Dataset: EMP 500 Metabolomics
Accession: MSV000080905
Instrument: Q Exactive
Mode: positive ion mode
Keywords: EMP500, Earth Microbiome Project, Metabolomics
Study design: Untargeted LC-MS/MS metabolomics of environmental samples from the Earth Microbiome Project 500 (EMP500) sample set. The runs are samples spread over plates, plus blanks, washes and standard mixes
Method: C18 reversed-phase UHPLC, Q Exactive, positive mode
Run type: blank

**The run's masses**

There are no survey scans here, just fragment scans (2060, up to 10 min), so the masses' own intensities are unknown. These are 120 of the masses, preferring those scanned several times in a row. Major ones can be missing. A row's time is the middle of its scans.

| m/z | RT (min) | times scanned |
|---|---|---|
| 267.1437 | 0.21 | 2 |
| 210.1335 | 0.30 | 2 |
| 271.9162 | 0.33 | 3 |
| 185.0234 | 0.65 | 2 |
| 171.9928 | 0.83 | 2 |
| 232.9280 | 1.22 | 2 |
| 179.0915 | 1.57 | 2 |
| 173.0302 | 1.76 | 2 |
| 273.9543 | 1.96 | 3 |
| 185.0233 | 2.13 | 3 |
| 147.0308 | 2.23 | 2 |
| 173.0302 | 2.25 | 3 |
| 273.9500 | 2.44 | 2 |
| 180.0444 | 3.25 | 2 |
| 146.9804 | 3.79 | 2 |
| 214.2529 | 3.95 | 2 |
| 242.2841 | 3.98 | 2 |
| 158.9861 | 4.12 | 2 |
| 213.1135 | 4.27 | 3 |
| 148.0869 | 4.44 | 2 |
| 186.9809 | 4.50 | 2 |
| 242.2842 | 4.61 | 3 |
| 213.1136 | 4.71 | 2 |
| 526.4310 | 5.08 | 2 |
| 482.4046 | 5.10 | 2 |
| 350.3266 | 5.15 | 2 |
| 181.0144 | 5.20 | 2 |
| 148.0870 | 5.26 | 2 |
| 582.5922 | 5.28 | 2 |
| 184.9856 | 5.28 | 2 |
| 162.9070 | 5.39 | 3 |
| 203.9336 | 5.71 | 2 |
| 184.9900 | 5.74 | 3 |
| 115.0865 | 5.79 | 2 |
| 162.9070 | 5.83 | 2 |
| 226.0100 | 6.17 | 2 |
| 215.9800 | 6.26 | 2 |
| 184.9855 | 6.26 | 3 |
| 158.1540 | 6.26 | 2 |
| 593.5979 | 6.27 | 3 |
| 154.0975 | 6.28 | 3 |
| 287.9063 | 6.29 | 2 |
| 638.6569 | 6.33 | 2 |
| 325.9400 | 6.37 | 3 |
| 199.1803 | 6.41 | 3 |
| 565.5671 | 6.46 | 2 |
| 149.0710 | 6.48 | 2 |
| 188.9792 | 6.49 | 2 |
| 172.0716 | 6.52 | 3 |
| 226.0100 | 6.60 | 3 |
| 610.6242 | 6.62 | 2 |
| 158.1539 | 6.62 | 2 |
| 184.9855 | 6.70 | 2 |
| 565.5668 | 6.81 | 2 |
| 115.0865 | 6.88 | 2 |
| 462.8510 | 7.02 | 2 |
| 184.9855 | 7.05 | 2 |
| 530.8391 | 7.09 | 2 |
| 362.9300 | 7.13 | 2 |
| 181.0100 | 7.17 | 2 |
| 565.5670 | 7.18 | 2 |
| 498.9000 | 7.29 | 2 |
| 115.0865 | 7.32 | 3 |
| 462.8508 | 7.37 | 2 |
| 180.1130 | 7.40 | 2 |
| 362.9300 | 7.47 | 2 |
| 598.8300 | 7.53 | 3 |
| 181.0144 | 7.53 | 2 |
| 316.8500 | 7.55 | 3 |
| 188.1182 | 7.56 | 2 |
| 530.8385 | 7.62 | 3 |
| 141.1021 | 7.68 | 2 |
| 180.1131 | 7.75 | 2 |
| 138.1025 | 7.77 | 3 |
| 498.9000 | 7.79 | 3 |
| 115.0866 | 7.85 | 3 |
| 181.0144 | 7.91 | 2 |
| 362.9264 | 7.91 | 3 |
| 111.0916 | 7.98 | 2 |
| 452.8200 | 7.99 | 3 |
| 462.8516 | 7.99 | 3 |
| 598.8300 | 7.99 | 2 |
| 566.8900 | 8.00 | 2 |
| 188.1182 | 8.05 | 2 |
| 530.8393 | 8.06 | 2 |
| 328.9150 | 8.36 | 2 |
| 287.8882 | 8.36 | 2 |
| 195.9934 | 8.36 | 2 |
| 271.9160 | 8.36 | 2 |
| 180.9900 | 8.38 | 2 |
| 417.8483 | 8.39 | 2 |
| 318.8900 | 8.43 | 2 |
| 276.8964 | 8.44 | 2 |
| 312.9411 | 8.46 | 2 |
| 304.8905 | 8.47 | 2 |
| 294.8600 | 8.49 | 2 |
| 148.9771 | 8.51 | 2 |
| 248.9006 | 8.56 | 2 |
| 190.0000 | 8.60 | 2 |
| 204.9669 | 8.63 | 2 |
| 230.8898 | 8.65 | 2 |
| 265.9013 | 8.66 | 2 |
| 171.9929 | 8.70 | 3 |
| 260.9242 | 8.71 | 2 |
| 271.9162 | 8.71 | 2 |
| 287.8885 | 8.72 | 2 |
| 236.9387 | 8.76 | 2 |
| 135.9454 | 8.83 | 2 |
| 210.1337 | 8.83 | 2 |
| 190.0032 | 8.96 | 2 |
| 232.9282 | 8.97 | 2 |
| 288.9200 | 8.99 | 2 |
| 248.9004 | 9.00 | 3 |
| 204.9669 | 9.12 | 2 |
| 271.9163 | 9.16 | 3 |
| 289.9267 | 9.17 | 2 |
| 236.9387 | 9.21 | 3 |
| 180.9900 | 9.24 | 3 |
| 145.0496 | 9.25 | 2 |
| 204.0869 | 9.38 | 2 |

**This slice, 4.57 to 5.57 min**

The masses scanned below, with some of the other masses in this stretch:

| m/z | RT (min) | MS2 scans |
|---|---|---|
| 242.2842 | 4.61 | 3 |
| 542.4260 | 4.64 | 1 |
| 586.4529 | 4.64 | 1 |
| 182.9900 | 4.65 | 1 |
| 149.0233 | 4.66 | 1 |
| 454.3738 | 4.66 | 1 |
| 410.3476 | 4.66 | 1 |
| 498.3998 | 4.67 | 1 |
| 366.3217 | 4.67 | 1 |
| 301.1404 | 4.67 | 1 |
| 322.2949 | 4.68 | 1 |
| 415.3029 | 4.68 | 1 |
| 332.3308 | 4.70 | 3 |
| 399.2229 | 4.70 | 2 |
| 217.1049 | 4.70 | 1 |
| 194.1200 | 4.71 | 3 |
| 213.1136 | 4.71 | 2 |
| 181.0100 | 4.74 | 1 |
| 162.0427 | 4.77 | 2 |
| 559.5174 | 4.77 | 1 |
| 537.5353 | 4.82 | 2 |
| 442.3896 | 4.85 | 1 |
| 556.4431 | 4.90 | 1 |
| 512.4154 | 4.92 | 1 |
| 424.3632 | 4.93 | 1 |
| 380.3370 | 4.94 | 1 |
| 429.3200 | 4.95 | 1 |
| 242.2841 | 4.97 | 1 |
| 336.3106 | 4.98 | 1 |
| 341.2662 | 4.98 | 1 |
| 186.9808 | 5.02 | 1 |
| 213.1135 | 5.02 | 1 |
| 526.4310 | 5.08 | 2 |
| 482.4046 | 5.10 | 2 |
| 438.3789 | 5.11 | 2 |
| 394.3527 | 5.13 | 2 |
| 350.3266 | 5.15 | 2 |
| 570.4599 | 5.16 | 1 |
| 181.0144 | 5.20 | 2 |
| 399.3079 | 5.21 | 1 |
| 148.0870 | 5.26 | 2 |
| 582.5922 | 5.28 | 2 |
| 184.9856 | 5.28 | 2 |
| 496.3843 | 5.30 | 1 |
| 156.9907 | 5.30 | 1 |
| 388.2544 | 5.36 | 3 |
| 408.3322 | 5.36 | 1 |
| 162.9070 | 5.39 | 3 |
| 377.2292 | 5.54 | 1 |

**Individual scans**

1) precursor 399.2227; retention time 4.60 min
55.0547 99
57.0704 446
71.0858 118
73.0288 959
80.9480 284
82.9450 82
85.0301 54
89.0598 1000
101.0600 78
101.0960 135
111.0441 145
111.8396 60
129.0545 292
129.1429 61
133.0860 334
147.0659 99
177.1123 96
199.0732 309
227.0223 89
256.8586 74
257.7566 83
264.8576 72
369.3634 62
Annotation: Likely formula C17H34O10 ([M+H]+, ion C17H35O10+). A better scan would help confirm this. Confidence 0.85.
Peaks:
- 55.0547 = C4H7+
- 57.0704 = C4H9+
- 71.0858 = C5H11+
- 73.0288 = C3H5O2+
- 89.0598 = C4H9O2+
- 101.0600 = C5H9O2+
- 101.0960 = C6H13O+
- 111.0441 = C6H7O2+
- 129.0545 = C6H9O3+
- 133.0860 = C6H13O3+
- 147.0659 = C6H11O4+
- 177.1123 = C8H17O4+
Candidates for C17H34O10 [M+H]+, with the chance of each:
- 0.13 O=COCCOCCOCCOCCOCCOCCOCCOCCO (in silico)
- 0.12 O=C(O)CCOCCOCCOCCOCCOCCOCCOCCO
- 0.75 none of these

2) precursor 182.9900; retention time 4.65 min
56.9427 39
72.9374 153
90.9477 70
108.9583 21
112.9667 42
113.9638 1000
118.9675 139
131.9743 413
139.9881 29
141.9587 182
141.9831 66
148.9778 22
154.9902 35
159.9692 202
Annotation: Likely inorganic or metal-containing ion. Confidence 0.80.

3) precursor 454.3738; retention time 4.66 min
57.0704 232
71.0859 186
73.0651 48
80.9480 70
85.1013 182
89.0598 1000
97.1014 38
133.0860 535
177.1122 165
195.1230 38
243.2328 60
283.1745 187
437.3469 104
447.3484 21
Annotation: Tentatively CCCCCCCCCCCOCCOCCOCCOCCOCCOCCO or a related isomer (C23H48O7, [M+NH4]+). Confidence 0.67. Likely class: Organooxygen compounds.
Peaks:
- 57.0704 = C4H9+
- 71.0859 = C5H11+
- 73.0651 = C4H9O+
- 85.1013 = C6H13+
- 89.0598 = C4H9O2+
- 133.0860 = C6H13O3+
- 177.1122 = C8H17O4+
- 243.2328 = C15H31O2+
- 283.1745 = C12H27O7+
- 437.3469 = C23H49O7+

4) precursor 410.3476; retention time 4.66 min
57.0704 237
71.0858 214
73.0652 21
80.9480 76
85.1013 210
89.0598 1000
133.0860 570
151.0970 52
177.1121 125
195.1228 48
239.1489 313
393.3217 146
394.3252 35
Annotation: Tentatively 2-[2-[2-[2-(2-undecoxyethoxy)ethoxy]ethoxy]ethoxy]ethanol, CCCCCCCCCCCOCCOCCOCCOCCOCCO or a related isomer (C21H44O6, [M+NH4]+). Confidence 0.58. Likely class: Organooxygen compounds.
Peaks:
- 57.0704 = C4H9+
- 71.0858 = C5H11+
- 85.1013 = C6H13+
- 151.0970 = C6H15O4+
- 195.1228 = C8H19O5+
- 239.1489 = C10H23O6+
- 393.3217 = C21H45O6+

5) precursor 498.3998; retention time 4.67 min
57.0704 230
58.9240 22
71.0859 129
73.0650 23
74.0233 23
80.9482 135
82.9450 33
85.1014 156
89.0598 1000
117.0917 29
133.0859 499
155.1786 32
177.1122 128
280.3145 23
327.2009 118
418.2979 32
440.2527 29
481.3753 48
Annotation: Tentatively CCCCCCCCCCCOCCOCCOCCOCCOCCOCCOCCO or a related isomer (C25H52O8, [M+NH4]+). Confidence 0.70. Likely class: Organooxygen compounds.
Peaks:
- 57.0704 = C4H9+
- 71.0859 = C5H11+
- 85.1014 = C6H13+
- 89.0598 = C4H9O2+
- 133.0859 = C6H13O3+
- 177.1122 = C8H17O4+
- 327.2009 = C14H31O8+
- 481.3753 = C25H53O8+

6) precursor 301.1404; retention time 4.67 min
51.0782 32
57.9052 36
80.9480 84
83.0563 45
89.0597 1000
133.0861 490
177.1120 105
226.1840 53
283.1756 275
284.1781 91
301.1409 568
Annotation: Tentative composition C16H22NaO4+. A better scan would help confirm this. Confidence 0.81.

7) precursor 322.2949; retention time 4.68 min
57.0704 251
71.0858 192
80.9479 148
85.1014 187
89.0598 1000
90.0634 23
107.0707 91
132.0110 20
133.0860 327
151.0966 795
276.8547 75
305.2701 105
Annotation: Likely 2-[2-(2-undecoxyethoxy)ethoxy]ethanol, CCCCCCCCCCCOCCOCCOCCO or a close isomer (C17H36O4, [M+NH4]+). Confidence 0.72.
Peaks:
- 57.0704 = C4H9+
- 71.0858 = C5H11+
- 85.1014 = C6H13+
- 107.0707 = C4H11O3+
- 151.0966 = C6H15O4+
- 305.2701 = C17H37O4+

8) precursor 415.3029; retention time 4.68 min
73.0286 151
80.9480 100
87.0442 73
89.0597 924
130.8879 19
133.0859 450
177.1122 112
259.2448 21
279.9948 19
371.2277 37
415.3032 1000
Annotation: Elutes with scan 4, and together they fit one molecule, C21H44O6, as [M+NH4]+ there and [M+Na]+ here. Tentatively 2-[2-[2-[2-(2-undecoxyethoxy)ethoxy]ethoxy]ethoxy]ethanol, CCCCCCCCCCCOCCOCCOCCOCCOCCO or a related isomer (C21H44O6, [M+Na]+). Confidence 0.59. Likely class: Organooxygen compounds. This ion alone may not settle the call.
Peaks:
- 73.0286 = C3H5O2+
- 87.0442 = C4H7O2+
- 415.3032 = C21H44NaO6+ (precursor)

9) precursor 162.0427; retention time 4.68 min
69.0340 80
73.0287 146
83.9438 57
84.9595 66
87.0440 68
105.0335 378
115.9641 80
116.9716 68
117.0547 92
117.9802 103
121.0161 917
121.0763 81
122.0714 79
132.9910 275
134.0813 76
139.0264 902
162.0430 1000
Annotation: Reads as calcium adduct ion (CaC2H10N4O2+). Confidence 0.67.

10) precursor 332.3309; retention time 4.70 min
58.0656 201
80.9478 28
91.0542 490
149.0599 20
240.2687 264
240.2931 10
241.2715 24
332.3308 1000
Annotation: Likely Benzyl-dimethyl-tetradecylammonium, CCCCCCCCCCCCCC[N+](C)(C)Cc1ccccc1 or a close isomer (C23H42N, [M]+). Confidence 0.86. Likely class: Benzene and substituted derivatives.
Peaks:
- 58.0656 = C3H8N+
- 91.0542 = C7H7+
- 240.2687 = C16H34N+
- 332.3308 = C23H42N+ (precursor)

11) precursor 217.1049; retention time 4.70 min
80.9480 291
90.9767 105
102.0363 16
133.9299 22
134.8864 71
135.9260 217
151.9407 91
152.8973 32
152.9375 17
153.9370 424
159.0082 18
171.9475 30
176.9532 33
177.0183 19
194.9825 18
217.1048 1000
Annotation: Likely inorganic or metal-containing ion. Confidence 0.80.

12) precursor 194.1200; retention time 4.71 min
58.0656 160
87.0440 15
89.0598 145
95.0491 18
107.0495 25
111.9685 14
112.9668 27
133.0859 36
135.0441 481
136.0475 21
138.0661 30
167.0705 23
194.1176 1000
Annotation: Likely formula C11H15NO2 ([M+H]+, ion C11H16NO2+). Confidence 0.82.
Peaks:
- 58.0656 = C3H8N+
- 107.0495 = C7H7O+
- 135.0441 = C8H7O2+
- 194.1176 = C11H16NO2+ (precursor)
Candidates for C11H15NO2 [M+H]+, with the chance of each:
- 0.20 Butyl 4-aminobenzoate, CCCCOC(=O)c1ccc(N)cc1
- 0.04 pentyl pyridine-4-carboxylate, CCCCCOC(=O)c1ccncc1
- 0.76 none of these

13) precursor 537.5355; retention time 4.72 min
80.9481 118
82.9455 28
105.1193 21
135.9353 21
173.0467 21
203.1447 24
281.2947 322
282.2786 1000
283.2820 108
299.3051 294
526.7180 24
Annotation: Tentatively N-[2-(hexadecanoylamino)ethyl]hexadecanamide, CCCCCCCCCCCCCCCC(=O)NCCNC(=O)CCCCCCCCCCCCCCC or a related isomer (C34H68N2O2, [M+H]+). Confidence 0.67. Likely class: Fatty Acyls.
Peaks:
- 281.2947 = C18H37N2+
- 282.2786 = C18H36NO+
- 299.3051 = C18H39N2O+

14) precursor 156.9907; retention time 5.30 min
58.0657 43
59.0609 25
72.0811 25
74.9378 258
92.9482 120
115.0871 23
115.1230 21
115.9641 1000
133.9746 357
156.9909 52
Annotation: Likely inorganic or metal-containing ion. Confidence 0.80.

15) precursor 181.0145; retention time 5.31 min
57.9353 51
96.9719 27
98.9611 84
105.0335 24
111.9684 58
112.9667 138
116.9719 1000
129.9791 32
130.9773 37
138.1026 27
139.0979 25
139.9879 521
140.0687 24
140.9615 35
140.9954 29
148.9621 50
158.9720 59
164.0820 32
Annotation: Likely inorganic or metal-containing ion. Confidence 0.80.

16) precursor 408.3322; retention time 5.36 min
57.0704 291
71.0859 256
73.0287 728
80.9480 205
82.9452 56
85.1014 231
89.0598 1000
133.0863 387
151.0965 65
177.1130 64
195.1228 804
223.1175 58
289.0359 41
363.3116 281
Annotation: Likely 2-[2-[2-(2-dodecoxyethoxy)ethoxy]ethoxy]ethyl formate, CCCCCCCCCCCCOCCOCCOCCOCCOC=O or a close isomer (C21H42O6, [M+NH4]+). Confidence 0.70. Likely class: Carboxylic acids and derivatives.
Peaks:
- 57.0704 = C4H9+
- 71.0859 = C5H11+
- 73.0287 = C3H5O2+
- 85.1014 = C6H13+
- 151.0965 = C6H15O4+
- 195.1228 = C8H19O5+
- 223.1175 = C9H19O6+
- 363.3116 = C20H43O5+

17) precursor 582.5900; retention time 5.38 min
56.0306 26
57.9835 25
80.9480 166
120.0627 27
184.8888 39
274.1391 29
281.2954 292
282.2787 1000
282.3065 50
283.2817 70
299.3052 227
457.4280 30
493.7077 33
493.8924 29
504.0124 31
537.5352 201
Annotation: Likely formula C36H72N2O2 ([M+NH4]+, ion C36H76N3O2+). Confidence 0.80.
Peaks:
- 281.2954 = C18H37N2+
- 282.2787 = C18H36NO+
- 299.3052 = C18H39N2O+
- 537.5352 = C34H69N2O2+
Candidates for C36H72N2O2 [M+NH4]+, with the chance of each:
- 0.63 N-[2-(hexadecanoylamino)ethyl]octadecanamide, CCCCCCCCCCCCCCCCCC(=O)NCCNC(=O)CCCCCCCCCCCCCCC
- 0.37 none of these

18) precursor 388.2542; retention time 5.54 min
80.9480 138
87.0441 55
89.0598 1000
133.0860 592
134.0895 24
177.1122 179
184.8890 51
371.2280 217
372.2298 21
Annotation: Likely Octaethylene glycol, OCCOCCOCCOCCOCCOCCOCCOCCO (C16H34O9, [M+NH4]+). Confidence 0.89.
Peaks:
- 87.0441 = C4H7O2+
- 89.0598 = C4H9O2+ (*CCOCCO)
- 133.0860 = C6H13O3+ (*CCOCCOCCO)
- 177.1122 = C8H17O4+ (*CCOCCOCCOCCO)
- 371.2280 = C16H35O9+
Candidates for C16H34O9 [M+NH4]+, with the chance of each:
- 0.89 Octaethylene glycol, OCCOCCOCCOCCOCCOCCOCCOCCO
- 0.11 none of these

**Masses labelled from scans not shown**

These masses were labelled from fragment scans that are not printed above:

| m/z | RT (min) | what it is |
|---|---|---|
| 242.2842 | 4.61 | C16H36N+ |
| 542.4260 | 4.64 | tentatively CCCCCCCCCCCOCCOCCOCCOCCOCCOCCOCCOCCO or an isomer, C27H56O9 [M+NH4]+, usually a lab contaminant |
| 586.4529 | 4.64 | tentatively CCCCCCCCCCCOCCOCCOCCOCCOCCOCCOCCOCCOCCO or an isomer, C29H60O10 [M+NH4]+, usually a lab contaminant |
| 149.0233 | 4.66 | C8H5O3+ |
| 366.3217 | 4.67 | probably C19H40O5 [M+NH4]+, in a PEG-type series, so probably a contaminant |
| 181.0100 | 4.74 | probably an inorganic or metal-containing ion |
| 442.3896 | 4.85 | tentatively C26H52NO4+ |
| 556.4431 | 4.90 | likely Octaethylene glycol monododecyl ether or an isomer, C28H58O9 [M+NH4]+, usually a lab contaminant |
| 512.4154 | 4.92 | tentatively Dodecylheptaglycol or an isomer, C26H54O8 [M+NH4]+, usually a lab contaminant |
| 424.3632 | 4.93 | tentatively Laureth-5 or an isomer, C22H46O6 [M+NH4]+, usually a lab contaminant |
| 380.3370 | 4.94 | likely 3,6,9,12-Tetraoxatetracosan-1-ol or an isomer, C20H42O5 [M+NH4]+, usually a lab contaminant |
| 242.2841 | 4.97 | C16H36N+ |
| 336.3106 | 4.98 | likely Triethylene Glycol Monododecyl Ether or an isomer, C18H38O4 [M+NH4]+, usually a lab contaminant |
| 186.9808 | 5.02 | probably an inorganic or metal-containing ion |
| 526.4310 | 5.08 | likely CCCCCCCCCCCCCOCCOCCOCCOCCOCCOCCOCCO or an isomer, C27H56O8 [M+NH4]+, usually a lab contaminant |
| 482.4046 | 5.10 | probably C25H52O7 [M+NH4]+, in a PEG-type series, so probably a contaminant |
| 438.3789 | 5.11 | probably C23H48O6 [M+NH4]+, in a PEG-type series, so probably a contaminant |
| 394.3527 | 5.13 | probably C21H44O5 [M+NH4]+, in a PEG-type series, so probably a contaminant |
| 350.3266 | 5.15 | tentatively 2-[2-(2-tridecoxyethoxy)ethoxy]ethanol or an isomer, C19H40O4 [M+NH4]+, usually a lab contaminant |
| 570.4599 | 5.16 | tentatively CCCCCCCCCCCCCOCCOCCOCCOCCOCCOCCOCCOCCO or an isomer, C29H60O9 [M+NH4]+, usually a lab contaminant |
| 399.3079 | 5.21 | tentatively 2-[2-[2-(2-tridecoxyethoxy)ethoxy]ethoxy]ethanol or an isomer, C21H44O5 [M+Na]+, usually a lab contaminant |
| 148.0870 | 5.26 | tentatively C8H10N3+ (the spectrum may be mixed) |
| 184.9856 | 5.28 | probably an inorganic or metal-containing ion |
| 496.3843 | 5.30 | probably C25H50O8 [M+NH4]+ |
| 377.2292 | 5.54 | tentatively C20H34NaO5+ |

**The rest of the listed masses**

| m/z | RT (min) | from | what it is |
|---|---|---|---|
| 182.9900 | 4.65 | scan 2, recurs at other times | probably an inorganic or metal-containing ion (perhaps background, or a peak's tail) |
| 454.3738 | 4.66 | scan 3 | tentatively CCCCCCCCCCCOCCOCCOCCOCCOCCOCCO or an isomer, C23H48O7 [M+NH4]+, usually a lab contaminant |
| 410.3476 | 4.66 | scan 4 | tentatively 2-[2-[2-[2-(2-undecoxyethoxy)ethoxy]ethoxy]ethoxy]ethanol or an isomer, C21H44O6 [M+NH4]+, usually a lab contaminant |
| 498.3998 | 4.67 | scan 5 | tentatively CCCCCCCCCCCOCCOCCOCCOCCOCCOCCOCCO or an isomer, C25H52O8 [M+NH4]+, usually a lab contaminant |
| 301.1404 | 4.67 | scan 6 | tentatively C16H22NaO4+ |
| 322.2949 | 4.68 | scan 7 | likely 2-[2-(2-undecoxyethoxy)ethoxy]ethanol or an isomer, C17H36O4 [M+NH4]+, usually a lab contaminant |
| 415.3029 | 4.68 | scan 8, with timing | probably [M+Na]+ of the molecule that gives 410.3476 (C21H44O6), usually a lab contaminant |
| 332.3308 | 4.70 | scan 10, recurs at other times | likely Benzyl-dimethyl-tetradecylammonium or an isomer, C23H42N [M]+, usually a lab contaminant (perhaps background, or a peak's tail) |
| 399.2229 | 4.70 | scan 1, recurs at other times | probably C17H34O10 [M+H]+ (perhaps background, or a peak's tail) |
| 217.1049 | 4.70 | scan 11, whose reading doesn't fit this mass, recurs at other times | unknown (perhaps background, or a peak's tail) |
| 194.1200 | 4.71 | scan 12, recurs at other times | probably C11H15NO2 [M+H]+ (perhaps background, or a peak's tail) |
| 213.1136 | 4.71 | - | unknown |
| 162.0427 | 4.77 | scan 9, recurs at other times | probably a calcium adduct ion (perhaps background, or a peak's tail) |
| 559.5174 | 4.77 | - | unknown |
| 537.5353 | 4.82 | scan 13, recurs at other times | tentatively N-[2-(hexadecanoylamino)ethyl]hexadecanamide or an isomer, C34H68N2O2 [M+H]+, usually a lab contaminant (perhaps background, or a peak's tail) |
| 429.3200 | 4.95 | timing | probably [M+Na]+ of the molecule that gives 424.3632 (tentatively Laureth-5 or an isomer), usually a lab contaminant |
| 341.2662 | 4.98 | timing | probably [M+Na]+ of the molecule that gives 336.3106 (likely Triethylene Glycol Monododecyl Ether or an isomer), usually a lab contaminant |
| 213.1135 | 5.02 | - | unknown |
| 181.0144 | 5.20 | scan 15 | probably an inorganic or metal-containing ion |
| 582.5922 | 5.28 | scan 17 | probably C36H72N2O2 [M+NH4]+ |
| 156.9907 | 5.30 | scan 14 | probably an inorganic or metal-containing ion |
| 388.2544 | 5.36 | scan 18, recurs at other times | likely Octaethylene glycol, C16H34O9 [M+NH4]+, usually a lab contaminant (perhaps background, or a peak's tail) |
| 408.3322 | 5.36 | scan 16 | likely 2-[2-[2-(2-dodecoxyethoxy)ethoxy]ethoxy]ethyl formate or an isomer, C21H42O6 [M+NH4]+, usually a lab contaminant |
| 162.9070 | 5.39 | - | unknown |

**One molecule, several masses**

- At 4.66 min, 2 masses probably come from one molecule, tentatively 2-[2-[2-[2-(2-undecoxyethoxy)ethoxy]ethoxy]ethoxy]ethanol or an isomer (C21H44O6), usually a lab contaminant: 410.3476 [M+NH4]+ and 415.3029 [M+Na]+.
- At 4.93 min, 2 masses probably come from one molecule, tentatively Laureth-5 or an isomer (C22H46O6), usually a lab contaminant: 424.3632 [M+NH4]+ and 429.3200 [M+Na]+.
- At 4.98 min, 2 masses probably come from one molecule, likely Triethylene Glycol Monododecyl Ether or an isomer (C18H38O4), usually a lab contaminant: 336.3106 [M+NH4]+ and 341.2662 [M+Na]+.